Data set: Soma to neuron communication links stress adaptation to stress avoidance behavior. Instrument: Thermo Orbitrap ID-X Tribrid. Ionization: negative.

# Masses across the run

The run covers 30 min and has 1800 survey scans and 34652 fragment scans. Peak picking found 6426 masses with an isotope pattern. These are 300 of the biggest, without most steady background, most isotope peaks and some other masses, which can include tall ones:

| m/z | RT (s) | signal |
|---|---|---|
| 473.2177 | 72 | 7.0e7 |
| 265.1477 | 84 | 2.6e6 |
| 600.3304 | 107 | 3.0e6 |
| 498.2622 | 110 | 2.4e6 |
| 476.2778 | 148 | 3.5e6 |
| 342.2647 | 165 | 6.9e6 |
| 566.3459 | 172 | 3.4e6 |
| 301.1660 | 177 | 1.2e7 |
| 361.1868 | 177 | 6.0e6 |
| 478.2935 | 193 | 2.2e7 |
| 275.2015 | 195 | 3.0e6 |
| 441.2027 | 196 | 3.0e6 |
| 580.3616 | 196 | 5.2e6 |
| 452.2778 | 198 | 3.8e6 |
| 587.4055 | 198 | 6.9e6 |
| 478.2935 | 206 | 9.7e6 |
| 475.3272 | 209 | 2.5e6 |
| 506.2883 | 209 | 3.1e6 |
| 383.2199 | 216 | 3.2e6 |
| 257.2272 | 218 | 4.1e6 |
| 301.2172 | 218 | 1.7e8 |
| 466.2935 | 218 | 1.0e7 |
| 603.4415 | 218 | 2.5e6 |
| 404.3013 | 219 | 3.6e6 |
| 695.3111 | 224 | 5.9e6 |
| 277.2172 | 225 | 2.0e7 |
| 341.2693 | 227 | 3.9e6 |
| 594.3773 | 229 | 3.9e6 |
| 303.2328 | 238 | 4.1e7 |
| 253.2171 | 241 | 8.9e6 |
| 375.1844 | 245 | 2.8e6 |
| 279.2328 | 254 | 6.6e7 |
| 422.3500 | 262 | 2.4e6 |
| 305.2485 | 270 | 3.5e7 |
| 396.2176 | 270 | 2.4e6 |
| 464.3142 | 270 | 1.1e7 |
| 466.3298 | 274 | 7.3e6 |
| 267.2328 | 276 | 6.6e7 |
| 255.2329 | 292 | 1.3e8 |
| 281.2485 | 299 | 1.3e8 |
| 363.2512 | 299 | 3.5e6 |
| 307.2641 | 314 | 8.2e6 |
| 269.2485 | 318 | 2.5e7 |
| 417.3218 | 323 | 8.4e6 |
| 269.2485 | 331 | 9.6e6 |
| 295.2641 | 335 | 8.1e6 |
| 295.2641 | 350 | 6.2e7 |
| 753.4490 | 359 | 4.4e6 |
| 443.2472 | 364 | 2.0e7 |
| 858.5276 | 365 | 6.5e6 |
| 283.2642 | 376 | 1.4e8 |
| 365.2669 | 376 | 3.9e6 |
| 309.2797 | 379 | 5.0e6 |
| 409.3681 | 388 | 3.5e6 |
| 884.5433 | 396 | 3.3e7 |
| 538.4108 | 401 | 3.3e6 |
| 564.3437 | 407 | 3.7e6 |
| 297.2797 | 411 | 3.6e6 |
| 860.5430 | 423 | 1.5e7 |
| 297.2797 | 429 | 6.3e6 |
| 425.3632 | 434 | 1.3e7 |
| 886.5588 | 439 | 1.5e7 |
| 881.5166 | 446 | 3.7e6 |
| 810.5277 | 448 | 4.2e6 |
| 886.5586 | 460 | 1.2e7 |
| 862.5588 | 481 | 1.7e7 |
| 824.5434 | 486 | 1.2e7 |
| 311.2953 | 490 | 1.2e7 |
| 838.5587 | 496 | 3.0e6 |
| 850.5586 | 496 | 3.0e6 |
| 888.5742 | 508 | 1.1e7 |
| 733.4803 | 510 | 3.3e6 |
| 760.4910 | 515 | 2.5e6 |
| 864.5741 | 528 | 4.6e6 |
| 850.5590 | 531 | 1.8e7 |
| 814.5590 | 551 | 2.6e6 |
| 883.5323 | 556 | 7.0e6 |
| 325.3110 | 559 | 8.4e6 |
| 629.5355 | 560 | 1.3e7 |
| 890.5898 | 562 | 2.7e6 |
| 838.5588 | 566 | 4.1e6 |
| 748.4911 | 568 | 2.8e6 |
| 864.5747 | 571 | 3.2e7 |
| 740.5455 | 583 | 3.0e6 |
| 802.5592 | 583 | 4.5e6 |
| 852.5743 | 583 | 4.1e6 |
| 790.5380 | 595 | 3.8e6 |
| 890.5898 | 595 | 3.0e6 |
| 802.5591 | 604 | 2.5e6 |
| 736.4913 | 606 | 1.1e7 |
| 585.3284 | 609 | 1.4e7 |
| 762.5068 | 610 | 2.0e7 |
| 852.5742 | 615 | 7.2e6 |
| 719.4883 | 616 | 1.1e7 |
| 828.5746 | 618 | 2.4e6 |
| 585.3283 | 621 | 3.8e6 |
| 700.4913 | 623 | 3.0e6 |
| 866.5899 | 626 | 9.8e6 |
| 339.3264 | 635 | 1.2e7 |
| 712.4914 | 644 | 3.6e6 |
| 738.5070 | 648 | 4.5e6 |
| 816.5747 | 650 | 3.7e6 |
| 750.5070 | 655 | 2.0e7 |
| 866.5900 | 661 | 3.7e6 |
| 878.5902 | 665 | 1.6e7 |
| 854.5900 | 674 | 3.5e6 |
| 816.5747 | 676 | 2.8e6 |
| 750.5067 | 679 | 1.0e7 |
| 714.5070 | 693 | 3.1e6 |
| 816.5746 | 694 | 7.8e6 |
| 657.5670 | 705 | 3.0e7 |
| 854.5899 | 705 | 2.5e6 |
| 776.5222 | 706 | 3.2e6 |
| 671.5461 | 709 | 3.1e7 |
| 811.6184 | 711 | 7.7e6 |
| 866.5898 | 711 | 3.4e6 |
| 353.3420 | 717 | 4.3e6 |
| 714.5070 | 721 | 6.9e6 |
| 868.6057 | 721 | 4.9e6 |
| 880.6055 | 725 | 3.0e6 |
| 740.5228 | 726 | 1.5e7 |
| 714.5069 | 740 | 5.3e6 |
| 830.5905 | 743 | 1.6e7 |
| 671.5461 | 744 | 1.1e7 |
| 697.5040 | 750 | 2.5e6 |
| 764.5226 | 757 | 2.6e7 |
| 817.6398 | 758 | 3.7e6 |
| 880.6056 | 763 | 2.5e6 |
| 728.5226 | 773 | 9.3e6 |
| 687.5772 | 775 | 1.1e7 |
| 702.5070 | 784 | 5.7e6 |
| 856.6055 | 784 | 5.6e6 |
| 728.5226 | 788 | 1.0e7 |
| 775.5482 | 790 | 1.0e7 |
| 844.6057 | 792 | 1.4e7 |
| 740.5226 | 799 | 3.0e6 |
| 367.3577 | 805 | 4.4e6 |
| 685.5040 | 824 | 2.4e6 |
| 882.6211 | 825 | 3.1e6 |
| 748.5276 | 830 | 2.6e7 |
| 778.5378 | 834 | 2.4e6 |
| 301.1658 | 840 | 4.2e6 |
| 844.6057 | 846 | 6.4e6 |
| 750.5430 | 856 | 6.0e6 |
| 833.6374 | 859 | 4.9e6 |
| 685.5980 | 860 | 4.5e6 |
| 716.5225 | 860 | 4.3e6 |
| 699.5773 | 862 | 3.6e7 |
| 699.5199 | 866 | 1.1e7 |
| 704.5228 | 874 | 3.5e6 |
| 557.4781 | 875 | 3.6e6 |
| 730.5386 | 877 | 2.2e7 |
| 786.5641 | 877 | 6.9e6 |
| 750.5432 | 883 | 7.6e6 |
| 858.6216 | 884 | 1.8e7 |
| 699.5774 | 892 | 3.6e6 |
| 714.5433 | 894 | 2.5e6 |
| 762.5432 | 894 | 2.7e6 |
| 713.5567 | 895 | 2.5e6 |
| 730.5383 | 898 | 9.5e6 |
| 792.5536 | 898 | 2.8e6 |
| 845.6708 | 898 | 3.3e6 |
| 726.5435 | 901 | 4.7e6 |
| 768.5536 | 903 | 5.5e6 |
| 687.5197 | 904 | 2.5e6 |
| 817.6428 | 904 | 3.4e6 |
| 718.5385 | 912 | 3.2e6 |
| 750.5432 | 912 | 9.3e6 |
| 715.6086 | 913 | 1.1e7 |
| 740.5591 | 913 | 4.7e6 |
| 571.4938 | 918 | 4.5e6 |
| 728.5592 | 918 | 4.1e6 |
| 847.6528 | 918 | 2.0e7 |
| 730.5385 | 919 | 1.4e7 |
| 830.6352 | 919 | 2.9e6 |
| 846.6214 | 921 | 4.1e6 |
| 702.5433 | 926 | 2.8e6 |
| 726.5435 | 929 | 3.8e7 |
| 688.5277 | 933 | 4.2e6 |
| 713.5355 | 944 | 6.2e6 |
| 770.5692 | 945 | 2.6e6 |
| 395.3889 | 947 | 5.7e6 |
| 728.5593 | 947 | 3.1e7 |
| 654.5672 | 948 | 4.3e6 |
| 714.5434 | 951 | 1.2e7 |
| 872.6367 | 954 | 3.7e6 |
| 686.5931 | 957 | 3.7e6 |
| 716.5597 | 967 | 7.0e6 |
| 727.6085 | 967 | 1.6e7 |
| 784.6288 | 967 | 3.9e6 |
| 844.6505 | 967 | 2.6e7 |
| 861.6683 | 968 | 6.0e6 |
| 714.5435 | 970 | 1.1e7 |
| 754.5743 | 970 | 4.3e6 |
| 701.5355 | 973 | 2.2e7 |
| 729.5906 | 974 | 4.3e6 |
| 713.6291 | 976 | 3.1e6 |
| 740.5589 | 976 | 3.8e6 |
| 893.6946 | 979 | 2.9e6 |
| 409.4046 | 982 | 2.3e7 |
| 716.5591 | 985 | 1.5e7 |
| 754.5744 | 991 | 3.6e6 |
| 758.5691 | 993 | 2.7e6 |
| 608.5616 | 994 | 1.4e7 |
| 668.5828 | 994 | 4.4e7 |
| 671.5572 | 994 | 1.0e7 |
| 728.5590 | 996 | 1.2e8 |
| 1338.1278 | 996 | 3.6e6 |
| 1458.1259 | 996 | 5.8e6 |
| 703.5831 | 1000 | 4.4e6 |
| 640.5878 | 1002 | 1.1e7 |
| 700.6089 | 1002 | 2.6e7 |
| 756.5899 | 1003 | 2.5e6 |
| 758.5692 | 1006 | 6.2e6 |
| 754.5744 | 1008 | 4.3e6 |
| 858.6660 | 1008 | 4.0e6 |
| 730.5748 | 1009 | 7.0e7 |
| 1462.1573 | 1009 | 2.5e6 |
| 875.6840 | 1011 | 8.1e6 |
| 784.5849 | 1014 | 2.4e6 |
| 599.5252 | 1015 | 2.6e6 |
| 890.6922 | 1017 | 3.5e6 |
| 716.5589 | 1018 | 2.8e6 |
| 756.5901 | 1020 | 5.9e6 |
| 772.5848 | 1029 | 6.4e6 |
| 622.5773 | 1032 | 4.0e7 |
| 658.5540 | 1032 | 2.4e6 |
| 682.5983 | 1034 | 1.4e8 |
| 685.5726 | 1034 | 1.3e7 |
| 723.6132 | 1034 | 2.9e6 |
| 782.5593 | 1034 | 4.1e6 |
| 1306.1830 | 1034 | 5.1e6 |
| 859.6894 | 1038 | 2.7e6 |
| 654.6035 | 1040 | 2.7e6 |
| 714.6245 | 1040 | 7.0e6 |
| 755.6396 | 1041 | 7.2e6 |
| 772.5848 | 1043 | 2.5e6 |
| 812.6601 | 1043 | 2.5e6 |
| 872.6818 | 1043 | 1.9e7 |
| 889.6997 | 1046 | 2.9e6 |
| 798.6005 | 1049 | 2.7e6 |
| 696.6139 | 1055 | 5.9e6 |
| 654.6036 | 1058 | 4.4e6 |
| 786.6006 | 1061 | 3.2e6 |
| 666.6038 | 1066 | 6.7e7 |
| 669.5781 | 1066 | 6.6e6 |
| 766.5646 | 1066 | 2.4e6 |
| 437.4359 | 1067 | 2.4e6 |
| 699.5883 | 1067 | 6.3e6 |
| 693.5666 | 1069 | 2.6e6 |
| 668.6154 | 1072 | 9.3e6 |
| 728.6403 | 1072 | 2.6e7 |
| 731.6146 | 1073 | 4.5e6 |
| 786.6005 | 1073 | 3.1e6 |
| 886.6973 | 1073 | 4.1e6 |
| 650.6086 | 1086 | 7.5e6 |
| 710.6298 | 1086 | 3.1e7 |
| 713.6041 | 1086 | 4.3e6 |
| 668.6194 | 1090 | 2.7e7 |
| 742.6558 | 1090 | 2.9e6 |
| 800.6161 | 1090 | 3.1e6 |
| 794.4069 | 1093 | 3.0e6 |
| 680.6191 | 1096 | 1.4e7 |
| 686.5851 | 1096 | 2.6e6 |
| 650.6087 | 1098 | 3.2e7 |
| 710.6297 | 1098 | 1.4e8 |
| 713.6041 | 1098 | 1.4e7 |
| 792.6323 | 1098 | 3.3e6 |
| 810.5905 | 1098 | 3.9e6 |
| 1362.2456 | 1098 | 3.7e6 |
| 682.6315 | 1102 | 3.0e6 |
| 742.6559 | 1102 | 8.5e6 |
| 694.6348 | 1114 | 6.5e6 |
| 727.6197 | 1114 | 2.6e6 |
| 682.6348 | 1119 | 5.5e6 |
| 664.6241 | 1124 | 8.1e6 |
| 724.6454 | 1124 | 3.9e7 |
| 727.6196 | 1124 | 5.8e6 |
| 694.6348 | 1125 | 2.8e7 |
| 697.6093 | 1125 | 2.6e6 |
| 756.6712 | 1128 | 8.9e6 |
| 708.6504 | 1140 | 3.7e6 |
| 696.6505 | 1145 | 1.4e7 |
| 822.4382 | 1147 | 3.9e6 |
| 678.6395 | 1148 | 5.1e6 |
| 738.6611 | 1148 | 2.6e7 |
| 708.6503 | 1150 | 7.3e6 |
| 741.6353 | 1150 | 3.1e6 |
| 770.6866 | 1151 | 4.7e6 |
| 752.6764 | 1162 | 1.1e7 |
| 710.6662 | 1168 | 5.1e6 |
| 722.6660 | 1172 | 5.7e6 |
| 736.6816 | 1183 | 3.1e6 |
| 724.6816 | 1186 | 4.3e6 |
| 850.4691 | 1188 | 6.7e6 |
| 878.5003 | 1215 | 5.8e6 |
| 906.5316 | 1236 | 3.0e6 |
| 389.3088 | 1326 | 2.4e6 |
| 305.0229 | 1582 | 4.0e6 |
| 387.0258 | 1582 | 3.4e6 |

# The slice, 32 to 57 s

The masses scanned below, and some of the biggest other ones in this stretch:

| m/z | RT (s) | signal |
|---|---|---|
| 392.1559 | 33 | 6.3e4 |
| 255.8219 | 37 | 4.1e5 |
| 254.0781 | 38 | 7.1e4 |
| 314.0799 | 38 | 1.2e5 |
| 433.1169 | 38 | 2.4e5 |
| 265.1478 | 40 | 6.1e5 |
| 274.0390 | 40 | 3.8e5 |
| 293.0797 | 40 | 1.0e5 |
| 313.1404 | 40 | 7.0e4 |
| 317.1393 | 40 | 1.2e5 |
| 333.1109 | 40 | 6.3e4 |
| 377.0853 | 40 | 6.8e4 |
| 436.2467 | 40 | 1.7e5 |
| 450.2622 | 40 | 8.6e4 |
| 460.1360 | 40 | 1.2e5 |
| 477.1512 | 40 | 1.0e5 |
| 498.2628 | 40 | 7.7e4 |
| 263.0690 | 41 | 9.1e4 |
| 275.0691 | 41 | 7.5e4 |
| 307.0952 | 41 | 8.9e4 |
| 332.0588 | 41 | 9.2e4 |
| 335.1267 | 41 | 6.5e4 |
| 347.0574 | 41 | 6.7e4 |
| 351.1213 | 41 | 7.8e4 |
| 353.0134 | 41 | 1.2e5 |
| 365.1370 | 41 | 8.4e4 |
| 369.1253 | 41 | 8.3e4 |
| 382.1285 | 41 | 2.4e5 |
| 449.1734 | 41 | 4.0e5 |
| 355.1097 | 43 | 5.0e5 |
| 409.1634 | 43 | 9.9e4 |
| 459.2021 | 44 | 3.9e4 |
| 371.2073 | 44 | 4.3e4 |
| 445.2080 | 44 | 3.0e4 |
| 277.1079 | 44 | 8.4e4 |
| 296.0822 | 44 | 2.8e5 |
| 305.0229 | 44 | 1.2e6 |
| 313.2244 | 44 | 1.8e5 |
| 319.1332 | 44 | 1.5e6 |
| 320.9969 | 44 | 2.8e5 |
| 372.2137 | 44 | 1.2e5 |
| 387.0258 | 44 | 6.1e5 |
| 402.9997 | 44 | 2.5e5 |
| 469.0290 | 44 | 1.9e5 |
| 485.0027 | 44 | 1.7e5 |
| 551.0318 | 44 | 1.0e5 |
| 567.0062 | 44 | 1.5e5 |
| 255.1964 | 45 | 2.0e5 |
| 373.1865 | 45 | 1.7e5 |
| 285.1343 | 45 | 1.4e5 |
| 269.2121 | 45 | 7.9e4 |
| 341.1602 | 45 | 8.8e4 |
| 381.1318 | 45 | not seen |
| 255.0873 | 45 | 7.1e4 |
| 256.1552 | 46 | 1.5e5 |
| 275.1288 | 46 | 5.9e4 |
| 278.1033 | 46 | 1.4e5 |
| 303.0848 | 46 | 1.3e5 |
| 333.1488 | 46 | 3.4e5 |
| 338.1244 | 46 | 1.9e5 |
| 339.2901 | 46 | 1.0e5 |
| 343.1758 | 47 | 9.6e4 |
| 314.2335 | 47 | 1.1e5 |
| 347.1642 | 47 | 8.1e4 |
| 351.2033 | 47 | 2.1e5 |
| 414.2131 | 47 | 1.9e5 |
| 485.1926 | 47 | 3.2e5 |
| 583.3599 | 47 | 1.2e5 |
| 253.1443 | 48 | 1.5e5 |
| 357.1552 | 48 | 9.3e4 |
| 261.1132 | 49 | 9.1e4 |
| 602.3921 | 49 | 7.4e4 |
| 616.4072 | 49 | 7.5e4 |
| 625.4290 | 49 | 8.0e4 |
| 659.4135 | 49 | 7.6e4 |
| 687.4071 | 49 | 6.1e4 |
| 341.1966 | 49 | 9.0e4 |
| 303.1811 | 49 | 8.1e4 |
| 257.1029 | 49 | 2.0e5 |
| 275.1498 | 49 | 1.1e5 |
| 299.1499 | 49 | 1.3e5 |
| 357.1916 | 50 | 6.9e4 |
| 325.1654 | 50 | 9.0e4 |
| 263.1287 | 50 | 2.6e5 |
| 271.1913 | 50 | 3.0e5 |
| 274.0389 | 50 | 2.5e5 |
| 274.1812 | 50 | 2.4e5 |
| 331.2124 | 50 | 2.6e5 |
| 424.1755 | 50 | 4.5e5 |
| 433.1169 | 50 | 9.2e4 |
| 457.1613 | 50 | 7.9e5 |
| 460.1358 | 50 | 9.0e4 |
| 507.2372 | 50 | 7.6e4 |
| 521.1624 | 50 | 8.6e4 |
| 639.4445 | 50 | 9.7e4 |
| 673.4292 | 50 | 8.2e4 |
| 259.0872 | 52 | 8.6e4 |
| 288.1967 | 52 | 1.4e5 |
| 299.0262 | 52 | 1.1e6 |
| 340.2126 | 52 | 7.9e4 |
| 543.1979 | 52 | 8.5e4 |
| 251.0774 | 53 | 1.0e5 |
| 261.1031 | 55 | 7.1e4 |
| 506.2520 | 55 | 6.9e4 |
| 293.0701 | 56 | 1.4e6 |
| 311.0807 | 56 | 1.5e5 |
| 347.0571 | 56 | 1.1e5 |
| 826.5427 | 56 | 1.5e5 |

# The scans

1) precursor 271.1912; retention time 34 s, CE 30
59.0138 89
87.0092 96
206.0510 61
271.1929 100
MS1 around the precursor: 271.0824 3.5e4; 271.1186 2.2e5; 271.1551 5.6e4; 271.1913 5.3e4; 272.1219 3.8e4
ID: Composition C15H27O4-; not identified further.
Peak assignments: m/z 59.0138 C2H3O2-; m/z 87.0092 C3H3O3- (loss of C12H24O); m/z 271.1929 precursor

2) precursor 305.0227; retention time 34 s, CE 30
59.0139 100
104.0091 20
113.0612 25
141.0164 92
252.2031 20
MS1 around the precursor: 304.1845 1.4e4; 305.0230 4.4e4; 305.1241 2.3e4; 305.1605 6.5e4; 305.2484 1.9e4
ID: Probably not a sample metabolite as such: salt cluster ion, C8H12O8Na3-. The spectrum may be mixed.

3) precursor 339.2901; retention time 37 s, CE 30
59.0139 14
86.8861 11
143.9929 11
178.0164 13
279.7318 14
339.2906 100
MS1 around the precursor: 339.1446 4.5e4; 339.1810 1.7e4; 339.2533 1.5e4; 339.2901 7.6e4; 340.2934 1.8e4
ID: Tentative composition C21H39O3-. A better scan would help confirm this. The spectrum may be mixed.

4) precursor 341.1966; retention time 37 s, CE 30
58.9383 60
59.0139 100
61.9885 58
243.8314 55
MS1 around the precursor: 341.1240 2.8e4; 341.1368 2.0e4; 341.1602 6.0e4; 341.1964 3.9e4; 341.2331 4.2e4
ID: Tentative composition C18H29O6-. The spectrum may be mixed.

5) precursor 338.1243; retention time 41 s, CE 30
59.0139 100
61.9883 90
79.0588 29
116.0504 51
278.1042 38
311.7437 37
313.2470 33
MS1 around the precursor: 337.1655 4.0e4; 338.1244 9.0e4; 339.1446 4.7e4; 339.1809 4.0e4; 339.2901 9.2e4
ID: Tentative composition C16H20NO7-. A better scan would help confirm this.
Peak assignments: m/z 59.0139 C2H3O2-; m/z 116.0504 C8H6N-; m/z 278.1042 C14H16NO5- (loss of C2H4O2)

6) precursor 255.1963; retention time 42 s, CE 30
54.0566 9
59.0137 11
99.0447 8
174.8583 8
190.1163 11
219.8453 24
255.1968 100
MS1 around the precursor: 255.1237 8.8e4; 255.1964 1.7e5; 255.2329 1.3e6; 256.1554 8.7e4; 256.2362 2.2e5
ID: Tentative composition C15H27O3-. A better scan would help confirm this. The spectrum may be mixed.

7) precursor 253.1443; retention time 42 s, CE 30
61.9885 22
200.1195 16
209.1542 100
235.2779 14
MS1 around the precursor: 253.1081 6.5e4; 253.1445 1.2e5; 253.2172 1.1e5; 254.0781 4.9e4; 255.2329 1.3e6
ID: Composition C14H21O4-; not identified further.
Peak assignments: m/z 209.1542 C13H21O2- (loss of CO2)

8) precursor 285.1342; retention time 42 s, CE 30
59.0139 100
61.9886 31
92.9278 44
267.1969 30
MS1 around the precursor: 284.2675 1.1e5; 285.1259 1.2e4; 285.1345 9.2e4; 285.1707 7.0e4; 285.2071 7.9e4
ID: Tentative composition C14H21O6-. A better scan would help confirm this. The spectrum may be mixed.

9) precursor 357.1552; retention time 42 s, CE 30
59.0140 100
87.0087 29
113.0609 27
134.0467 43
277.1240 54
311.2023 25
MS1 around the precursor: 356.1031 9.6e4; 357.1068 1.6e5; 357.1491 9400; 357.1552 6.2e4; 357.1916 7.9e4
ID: Composition C17H25O8-; not identified further. A better scan would help confirm this. The spectrum may be mixed.
Peak assignments: m/z 59.0140 C2H3O2-; m/z 87.0087 C3H3O3-; m/z 113.0609 C6H9O2-

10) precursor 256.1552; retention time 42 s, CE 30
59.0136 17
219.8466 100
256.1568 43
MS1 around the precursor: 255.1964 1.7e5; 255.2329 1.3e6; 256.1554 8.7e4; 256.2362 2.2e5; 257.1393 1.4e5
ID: Tentative composition C13H22NO4-. A better scan would help confirm this. The spectrum may be mixed.

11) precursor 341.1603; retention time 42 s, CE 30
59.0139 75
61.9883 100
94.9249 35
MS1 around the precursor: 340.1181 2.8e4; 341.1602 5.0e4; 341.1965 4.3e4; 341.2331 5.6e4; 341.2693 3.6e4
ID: Tentative composition C17H25O7-. A better scan would help confirm this. The spectrum may be mixed.

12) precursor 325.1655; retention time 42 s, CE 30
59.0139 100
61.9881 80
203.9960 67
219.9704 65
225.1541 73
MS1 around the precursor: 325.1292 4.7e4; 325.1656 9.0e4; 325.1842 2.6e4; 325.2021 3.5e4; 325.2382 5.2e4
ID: Tentative composition C17H25O6-. A better scan would help confirm this. The spectrum may be mixed.

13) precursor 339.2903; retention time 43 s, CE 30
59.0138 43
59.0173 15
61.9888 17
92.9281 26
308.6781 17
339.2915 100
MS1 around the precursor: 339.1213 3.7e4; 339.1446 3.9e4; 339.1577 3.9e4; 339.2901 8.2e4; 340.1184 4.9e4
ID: Tentative composition C21H39O3-. A better scan would help confirm this. The spectrum may be mixed.

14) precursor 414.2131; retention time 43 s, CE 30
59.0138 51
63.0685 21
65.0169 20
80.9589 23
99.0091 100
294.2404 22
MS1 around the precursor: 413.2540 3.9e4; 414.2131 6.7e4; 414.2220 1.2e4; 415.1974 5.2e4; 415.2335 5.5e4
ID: Ranked ion formulas (unconfirmed): C20H32NO8- 0.65. Assuming C20H32NO8-: peaks explained: 99.0091 C4H3O3-, 59.0138 C2H3O2-.

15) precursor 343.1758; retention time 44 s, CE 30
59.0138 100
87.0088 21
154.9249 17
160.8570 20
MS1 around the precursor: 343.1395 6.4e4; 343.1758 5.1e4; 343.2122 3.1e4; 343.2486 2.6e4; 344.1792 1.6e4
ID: Composition C17H27O7-; not identified further.
Peak assignments: m/z 59.0138 C2H3O2-; m/z 87.0088 C3H3O3-

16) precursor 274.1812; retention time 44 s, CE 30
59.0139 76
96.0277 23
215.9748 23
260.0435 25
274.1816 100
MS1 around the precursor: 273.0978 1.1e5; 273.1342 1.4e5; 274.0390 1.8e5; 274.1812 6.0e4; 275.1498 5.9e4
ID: Tentative composition C17H24NO2-. A better scan would help confirm this. The spectrum may be mixed.
Peak assignments: m/z 59.0139 C2H3O2-; m/z 274.1816 precursor

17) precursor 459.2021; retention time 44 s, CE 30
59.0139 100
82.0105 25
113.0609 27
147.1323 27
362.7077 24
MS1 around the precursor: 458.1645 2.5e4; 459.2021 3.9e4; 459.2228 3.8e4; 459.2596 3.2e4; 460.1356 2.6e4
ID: Tentative composition C25H31O8-. The spectrum may be mixed.
Peak assignments: m/z 59.0139 C2H3O2-; m/z 113.0609 C6H9O2-

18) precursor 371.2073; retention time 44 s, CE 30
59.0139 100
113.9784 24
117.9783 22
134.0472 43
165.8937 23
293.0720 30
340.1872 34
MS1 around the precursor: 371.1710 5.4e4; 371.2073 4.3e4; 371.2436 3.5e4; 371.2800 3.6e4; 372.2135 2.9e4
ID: No confident match or formula. The spectrum may be mixed.

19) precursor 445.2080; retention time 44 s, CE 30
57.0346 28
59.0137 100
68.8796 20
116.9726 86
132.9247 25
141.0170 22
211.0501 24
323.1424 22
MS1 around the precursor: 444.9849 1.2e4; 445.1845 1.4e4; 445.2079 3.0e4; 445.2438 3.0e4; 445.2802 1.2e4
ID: Tentative composition C21H33O10-. A better scan would help confirm this. Some main peaks are unassigned, so the spectrum may be mixed. The spectrum may be mixed.

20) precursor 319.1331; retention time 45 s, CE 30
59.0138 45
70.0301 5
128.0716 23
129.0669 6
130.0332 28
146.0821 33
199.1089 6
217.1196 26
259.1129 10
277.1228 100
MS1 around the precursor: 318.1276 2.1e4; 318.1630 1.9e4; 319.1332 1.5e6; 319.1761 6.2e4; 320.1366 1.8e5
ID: Likely formula C13H24N2O5S ([M-H]-, ion C13H23N2O5S-).
Ranked candidates for C13H24N2O5S [M-H]-: 0.09 CC(=O)OC(C(=O)NCCC(=O)NCCS)C(C)(C)CO (in silico); 0.04 CC(=O)OCC(C)(C)C(O)C(=O)NCCC(=O)NCCS; 0.87 something else
Peak assignments: m/z 59.0138 C2H3O2-; m/z 70.0301 C3H4NO-; m/z 128.0716 C6H10NO2- (loss of C7H13NO3S); m/z 129.0669 C5H9N2O2- (loss of C8H14O3S); m/z 130.0332 C5H8NOS- (loss of C8H15NO4); m/z 146.0821 C6H12NO3- (loss of C7H11NO2S); m/z 199.1089 C9H15N2O3- (loss of C4H8O2S); m/z 217.1196 C9H17N2O4- (loss of C4H6OS); m/z 259.1129 C11H19N2O3S- (loss of C2H4O2); m/z 277.1228 C11H21N2O4S- (loss of C2H2O)

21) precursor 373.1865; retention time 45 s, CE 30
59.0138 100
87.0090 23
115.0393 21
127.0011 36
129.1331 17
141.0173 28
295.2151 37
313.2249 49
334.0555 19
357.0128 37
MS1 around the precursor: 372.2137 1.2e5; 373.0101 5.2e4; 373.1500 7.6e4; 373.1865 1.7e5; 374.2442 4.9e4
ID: Tentative composition C18H29O8-. A better scan would help confirm this. Some main peaks are unassigned, so the spectrum may be mixed. The spectrum may be mixed.

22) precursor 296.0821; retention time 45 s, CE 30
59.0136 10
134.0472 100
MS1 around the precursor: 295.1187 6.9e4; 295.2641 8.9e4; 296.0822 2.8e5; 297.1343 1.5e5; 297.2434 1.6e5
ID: Likely formula C11H15N5O3S ([M-H]-, ion C11H14N5O3S-). A better scan would help confirm this.
Ranked candidates for C11H15N5O3S [M-H]-: 0.23 5'-methylthioadenosine, CSCC1OC(n2cnc3c(N)ncnc32)C(O)C1O; 0.77 something else
Peak assignments: m/z 59.0136 C2H3O2-; m/z 134.0472 C5H4N5- (loss of C6H10O3S)

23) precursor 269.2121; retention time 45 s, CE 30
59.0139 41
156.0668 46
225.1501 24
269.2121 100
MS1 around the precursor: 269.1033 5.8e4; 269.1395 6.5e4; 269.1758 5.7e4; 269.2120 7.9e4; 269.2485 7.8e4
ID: Tentative composition C16H29O3-. A better scan would help confirm this. The spectrum may be mixed.
Peak assignments: m/z 59.0139 C2H3O2-; m/z 225.1501 C13H21O3- (loss of C3H8); m/z 269.2121 precursor

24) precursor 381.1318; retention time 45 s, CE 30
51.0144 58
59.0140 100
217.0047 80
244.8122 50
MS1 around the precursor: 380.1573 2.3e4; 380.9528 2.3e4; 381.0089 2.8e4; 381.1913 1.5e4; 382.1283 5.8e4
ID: Composition C16H26ClO8-; not identified further. Another ion of the same compound would help confirm this. Some main peaks are unassigned, so the spectrum may be mixed.

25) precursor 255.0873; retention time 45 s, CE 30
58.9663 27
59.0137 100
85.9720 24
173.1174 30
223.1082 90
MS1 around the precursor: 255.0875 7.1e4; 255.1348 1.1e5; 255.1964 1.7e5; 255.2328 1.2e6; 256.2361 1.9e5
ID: Composition C12H15O6-; not identified further. A better scan would help confirm this. The spectrum may be mixed.

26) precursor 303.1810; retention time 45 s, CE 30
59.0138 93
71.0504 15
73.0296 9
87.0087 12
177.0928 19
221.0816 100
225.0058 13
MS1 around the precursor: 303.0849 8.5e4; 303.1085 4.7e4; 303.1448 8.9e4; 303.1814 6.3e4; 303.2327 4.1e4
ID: Composition C15H27O6-; not identified further. A better scan would help confirm this. Some main peaks are unassigned, so the spectrum may be mixed. The spectrum may be mixed.

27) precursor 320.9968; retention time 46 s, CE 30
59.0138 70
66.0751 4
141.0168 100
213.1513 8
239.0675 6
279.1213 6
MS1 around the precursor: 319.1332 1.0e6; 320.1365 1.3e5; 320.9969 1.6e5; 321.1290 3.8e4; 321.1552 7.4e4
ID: Probably not a sample metabolite as such: salt cluster ion, C6H12O10PNa2-. The spectrum may be mixed.

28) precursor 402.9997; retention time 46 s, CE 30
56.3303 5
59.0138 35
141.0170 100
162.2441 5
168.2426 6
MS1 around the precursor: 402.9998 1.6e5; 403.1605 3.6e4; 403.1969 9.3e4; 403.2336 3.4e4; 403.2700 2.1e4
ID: Probably not a sample metabolite as such: salt cluster ion, C8H15O12PNa3-. The spectrum may be mixed.

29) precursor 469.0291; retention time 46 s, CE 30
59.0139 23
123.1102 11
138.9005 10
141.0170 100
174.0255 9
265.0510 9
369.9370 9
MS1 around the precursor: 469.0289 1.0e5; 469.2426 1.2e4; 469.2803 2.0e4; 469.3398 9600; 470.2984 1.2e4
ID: Probably not a sample metabolite as such: salt cluster ion, C12H18O12Na5-. A better scan would help confirm this.

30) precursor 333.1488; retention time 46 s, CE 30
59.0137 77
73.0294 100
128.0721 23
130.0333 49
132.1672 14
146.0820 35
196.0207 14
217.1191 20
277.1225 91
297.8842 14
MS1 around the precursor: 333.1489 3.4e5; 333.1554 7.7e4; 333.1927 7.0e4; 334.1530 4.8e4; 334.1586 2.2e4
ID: Tentatively CCC(=O)OCC(C)(C)C(O)C(=O)NCCC(=O)NCCS or a related isomer (C14H26N2O5S, [M-H]-).
Ranked candidates for C14H26N2O5S [M-H]-: 0.39 CCC(=O)OCC(C)(C)C(O)C(=O)NCCC(=O)NCCS; 0.61 something else
Peak assignments: m/z 59.0137 C2H3O2-; m/z 73.0294 C3H5O2-; m/z 128.0721 C6H10NO2-; m/z 130.0333 C5H8NOS-; m/z 146.0820 C6H12NO3- (loss of C8H13NO2S); m/z 217.1191 C9H17N2O4- (loss of C5H8OS); m/z 277.1225 C11H21N2O4S- (loss of C3H4O)

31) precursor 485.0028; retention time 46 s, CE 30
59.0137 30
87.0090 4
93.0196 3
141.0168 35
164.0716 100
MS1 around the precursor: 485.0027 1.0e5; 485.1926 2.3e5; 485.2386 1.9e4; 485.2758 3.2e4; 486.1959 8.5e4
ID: Probably not a sample metabolite as such: salt cluster ion, C10H18O14PNa4-. The spectrum may be mixed.

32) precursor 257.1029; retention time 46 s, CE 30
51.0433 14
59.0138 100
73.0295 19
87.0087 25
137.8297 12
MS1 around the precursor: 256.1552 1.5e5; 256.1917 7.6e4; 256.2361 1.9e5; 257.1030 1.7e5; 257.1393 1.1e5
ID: Composition C12H17O6-; not identified further.
Peak assignments: m/z 59.0138 C2H3O2- (loss of C10H14O4); m/z 73.0295 C3H5O2- (loss of C9H12O4); m/z 87.0087 C3H3O3- (loss of C9H14O3)

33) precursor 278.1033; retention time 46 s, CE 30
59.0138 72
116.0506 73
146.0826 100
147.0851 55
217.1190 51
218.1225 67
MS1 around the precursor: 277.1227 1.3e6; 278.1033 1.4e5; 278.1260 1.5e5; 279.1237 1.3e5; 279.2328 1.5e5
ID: Elutes with scan 5, which has this ion among its fragments, so it may be a piece formed before the scan. Without that clue: Tentative composition C14H16NO5-. A better scan would help confirm this. The spectrum may be mixed.
Peak assignments: m/z 59.0138 C2H3O2-; m/z 116.0506 C8H6N- (loss of C6H10O5); m/z 146.0826 C6H12NO3- (loss of C8H4O2)

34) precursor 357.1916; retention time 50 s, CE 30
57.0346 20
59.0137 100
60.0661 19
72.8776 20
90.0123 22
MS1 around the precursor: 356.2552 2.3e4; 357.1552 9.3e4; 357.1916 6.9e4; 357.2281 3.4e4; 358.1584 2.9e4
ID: Composition C18H29O7-; not identified further.
Peak assignments: m/z 57.0346 C3H5O-; m/z 59.0137 C2H3O2-

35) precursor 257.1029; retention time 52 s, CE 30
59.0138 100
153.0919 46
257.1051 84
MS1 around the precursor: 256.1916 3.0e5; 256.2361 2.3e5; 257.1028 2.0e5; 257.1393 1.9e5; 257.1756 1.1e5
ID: Composition C12H17O6-; not identified further. A better scan would help confirm this. The spectrum may be mixed.
Peak assignments: m/z 59.0138 C2H3O2- (loss of C10H14O4); m/z 153.0919 C9H13O2- (loss of C3H4O4); m/z 257.1051 precursor

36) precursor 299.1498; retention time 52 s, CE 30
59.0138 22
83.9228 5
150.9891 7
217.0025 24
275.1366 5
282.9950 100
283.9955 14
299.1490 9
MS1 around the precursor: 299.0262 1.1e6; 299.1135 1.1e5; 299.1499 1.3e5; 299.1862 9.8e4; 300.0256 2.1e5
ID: Composition C15H23O6-; not identified further. Another ion of the same compound would help confirm this. The spectrum may be mixed.

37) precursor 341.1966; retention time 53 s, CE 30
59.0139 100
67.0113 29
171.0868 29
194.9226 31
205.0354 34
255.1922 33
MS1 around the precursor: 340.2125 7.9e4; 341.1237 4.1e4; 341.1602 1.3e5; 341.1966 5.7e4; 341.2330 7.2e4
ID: Tentative composition C18H29O6-. A better scan would help confirm this. The spectrum may be mixed.

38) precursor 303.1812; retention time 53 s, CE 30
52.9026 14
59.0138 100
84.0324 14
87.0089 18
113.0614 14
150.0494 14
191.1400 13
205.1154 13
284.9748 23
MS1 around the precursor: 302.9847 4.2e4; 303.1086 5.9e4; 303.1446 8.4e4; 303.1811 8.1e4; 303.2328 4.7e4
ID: Composition C15H27O6-; not identified further. A better scan would help confirm this. The spectrum may be mixed.
Peak assignments: m/z 59.0138 C2H3O2-; m/z 87.0089 C3H3O3-; m/z 113.0614 C6H9O2- (loss of C9H18O4)

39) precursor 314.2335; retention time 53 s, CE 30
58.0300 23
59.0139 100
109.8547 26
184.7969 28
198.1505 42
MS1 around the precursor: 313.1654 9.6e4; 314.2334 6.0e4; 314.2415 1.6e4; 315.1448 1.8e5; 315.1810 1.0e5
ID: Tentative composition C17H32NO4-.
Peak assignments: m/z 58.0300 C2H4NO-; m/z 59.0139 C2H3O2-; m/z 198.1505 C11H20NO2- (loss of C6H12O2)

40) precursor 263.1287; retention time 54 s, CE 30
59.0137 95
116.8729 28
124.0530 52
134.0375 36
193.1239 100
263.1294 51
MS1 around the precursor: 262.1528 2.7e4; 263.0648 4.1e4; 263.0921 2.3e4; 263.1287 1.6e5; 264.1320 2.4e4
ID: Composition C15H19O4-; not identified further.
Peak assignments: m/z 59.0137 C2H3O2-; m/z 124.0530 C7H8O2-•; m/z 134.0375 C8H6O2-•; m/z 193.1239 C12H17O2- (loss of C3H2O2); m/z 263.1294 precursor

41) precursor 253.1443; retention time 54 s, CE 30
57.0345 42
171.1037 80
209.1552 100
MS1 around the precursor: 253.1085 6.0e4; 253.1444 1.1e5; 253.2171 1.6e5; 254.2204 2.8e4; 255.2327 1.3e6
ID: Composition C14H21O4-; not identified further.
Peak assignments: m/z 57.0345 C3H5O- (loss of C11H16O3); m/z 209.1552 C13H21O2- (loss of CO2)

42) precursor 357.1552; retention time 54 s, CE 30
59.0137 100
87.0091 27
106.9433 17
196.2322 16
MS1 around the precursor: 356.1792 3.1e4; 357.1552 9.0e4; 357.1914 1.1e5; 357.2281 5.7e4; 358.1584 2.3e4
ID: Tentative composition C17H25O8-. The spectrum may be mixed.
Peak assignments: m/z 59.0137 C2H3O2-; m/z 87.0091 C3H3O3-

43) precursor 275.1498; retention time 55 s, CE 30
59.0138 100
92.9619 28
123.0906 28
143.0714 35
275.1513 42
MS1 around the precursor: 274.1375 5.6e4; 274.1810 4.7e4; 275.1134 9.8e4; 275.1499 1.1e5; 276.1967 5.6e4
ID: Tentative composition C13H23O6-. The spectrum may be mixed.
Peak assignments: m/z 59.0138 C2H3O2-; m/z 143.0714 C7H11O3- (loss of C6H12O3); m/z 275.1513 precursor

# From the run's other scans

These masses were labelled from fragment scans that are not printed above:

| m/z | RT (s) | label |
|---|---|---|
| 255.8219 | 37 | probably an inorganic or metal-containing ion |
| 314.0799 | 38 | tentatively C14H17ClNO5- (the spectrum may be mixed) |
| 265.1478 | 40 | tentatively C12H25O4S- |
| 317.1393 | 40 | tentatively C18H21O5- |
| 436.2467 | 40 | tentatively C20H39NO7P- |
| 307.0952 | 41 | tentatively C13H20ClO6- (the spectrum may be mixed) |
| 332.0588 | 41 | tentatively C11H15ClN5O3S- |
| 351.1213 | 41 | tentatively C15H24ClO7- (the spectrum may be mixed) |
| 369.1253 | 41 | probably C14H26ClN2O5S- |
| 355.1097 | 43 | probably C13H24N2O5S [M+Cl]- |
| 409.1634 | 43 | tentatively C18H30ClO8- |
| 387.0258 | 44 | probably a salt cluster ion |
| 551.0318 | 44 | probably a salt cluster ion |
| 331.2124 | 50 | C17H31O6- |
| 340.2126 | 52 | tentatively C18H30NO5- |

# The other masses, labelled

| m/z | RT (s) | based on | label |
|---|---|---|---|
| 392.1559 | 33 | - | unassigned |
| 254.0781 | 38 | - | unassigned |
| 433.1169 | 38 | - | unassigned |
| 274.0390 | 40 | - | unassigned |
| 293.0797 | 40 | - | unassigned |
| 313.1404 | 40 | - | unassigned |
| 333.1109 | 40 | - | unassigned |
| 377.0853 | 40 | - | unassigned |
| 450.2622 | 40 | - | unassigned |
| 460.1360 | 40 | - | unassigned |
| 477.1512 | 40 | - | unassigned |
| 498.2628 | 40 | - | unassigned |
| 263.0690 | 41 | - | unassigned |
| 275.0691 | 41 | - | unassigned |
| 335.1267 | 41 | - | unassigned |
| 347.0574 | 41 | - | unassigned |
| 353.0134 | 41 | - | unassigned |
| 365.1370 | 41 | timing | probably [M+HCOO]- of the molecule that gives 355.1097 (C13H24N2O5S) |
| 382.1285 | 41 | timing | probably [M+NO3]- of the molecule that gives 355.1097 (C13H24N2O5S) |
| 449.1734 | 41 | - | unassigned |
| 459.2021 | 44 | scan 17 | tentatively C25H31O8- (the spectrum may be mixed) |
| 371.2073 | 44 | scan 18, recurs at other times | unassigned (perhaps background, or a peak's tail) |
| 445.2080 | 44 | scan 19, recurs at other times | tentatively C21H33O10- (the spectrum may be mixed) (perhaps background, or a peak's tail) |
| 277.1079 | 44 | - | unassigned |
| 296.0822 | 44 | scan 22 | probably C11H15N5O3S [M-H]- |
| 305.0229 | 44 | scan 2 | probably a salt cluster ion |
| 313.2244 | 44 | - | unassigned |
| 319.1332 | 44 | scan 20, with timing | probably [M-H]- of the molecule that gives 355.1097 (C13H24N2O5S) |
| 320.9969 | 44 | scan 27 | probably a salt cluster ion |
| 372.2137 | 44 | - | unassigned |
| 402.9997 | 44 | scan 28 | probably a salt cluster ion |
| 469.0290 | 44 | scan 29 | probably a salt cluster ion |
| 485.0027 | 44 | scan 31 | probably a salt cluster ion |
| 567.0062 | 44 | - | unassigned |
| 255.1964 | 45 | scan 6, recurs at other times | tentatively C15H27O3- (the spectrum may be mixed) (perhaps background, or a peak's tail) |
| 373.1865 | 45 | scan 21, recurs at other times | tentatively C18H29O8- (the spectrum may be mixed) (perhaps background, or a peak's tail) |
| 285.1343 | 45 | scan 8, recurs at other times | tentatively C14H21O6- (the spectrum may be mixed) (perhaps background, or a peak's tail) |
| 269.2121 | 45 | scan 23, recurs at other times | tentatively C16H29O3- (the spectrum may be mixed) (perhaps background, or a peak's tail) |
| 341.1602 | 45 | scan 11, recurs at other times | tentatively C17H25O7- (the spectrum may be mixed) (perhaps background, or a peak's tail) |
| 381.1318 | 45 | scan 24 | probably C16H26ClO8- (the spectrum may be mixed) (not in the survey scan, so doubtful) |
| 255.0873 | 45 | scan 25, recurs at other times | probably C12H15O6- (the spectrum may be mixed) (perhaps background, or a peak's tail) |
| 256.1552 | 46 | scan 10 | tentatively C13H22NO4- (the spectrum may be mixed) |
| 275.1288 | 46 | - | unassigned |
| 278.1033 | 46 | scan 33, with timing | C14H16NO5-, probably an in-source fragment of the molecule that gives 338.1244 (tentatively C16H20NO7-) |
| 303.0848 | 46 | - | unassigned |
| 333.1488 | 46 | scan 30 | tentatively CCC(=O)OCC(C)(C)C(O)C(=O)NCCC(=O)NCCS or an isomer, C14H26N2O5S [M-H]- |
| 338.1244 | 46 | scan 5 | tentatively C16H20NO7- |
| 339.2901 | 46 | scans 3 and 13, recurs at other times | tentatively C21H39O3- (the spectrum may be mixed) (perhaps background, or a peak's tail) |
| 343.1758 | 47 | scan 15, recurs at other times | C17H27O7- (perhaps background, or a peak's tail) |
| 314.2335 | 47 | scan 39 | tentatively C17H32NO4- |
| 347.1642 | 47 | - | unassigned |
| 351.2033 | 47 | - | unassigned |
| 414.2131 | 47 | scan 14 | unassigned |
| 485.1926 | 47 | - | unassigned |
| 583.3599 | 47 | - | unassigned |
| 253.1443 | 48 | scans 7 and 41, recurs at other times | C14H21O4- (perhaps background, or a peak's tail) |
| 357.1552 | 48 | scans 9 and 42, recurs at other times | probably C17H25O8- (the spectrum may be mixed) (perhaps background, or a peak's tail) |
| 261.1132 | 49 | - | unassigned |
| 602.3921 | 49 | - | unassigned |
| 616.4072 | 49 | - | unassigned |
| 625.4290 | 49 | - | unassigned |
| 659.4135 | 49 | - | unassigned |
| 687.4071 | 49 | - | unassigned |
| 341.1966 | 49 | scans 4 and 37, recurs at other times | tentatively C18H29O6- (the spectrum may be mixed) (perhaps background, or a peak's tail) |
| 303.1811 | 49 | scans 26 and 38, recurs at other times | probably C15H27O6- (the spectrum may be mixed) (perhaps background, or a peak's tail) |
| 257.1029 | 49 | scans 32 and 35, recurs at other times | C12H17O6- (perhaps background, or a peak's tail) |
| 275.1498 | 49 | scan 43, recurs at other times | tentatively C13H23O6- (the spectrum may be mixed) (perhaps background, or a peak's tail) |
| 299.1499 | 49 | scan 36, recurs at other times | probably C15H23O6- (the spectrum may be mixed) (perhaps background, or a peak's tail) |
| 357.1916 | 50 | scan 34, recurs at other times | C18H29O7- (perhaps background, or a peak's tail) |
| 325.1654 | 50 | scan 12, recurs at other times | tentatively C17H25O6- (the spectrum may be mixed) (perhaps background, or a peak's tail) |
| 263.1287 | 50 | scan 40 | C15H19O4- |
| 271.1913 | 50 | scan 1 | C15H27O4- |
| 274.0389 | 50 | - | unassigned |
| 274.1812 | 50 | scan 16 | tentatively C17H24NO2- (the spectrum may be mixed) |
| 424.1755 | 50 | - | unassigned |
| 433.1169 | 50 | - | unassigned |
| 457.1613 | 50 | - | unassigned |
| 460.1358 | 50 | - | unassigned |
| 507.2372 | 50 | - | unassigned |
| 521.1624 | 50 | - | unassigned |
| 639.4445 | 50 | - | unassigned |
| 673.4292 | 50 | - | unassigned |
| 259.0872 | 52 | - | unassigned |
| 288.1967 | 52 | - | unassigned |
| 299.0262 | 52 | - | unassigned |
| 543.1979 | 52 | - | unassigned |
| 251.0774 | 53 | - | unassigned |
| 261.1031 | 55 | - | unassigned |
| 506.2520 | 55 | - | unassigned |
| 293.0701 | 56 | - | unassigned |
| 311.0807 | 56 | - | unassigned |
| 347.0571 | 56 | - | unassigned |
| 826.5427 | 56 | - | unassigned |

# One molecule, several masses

- At 43 s, 4 masses probably come from one molecule, C13H24N2O5S: 355.1097 [M+Cl]-, 319.1332 [M-H]-, 365.1370 [M+HCOO]- and 382.1285 [M+NO3]-.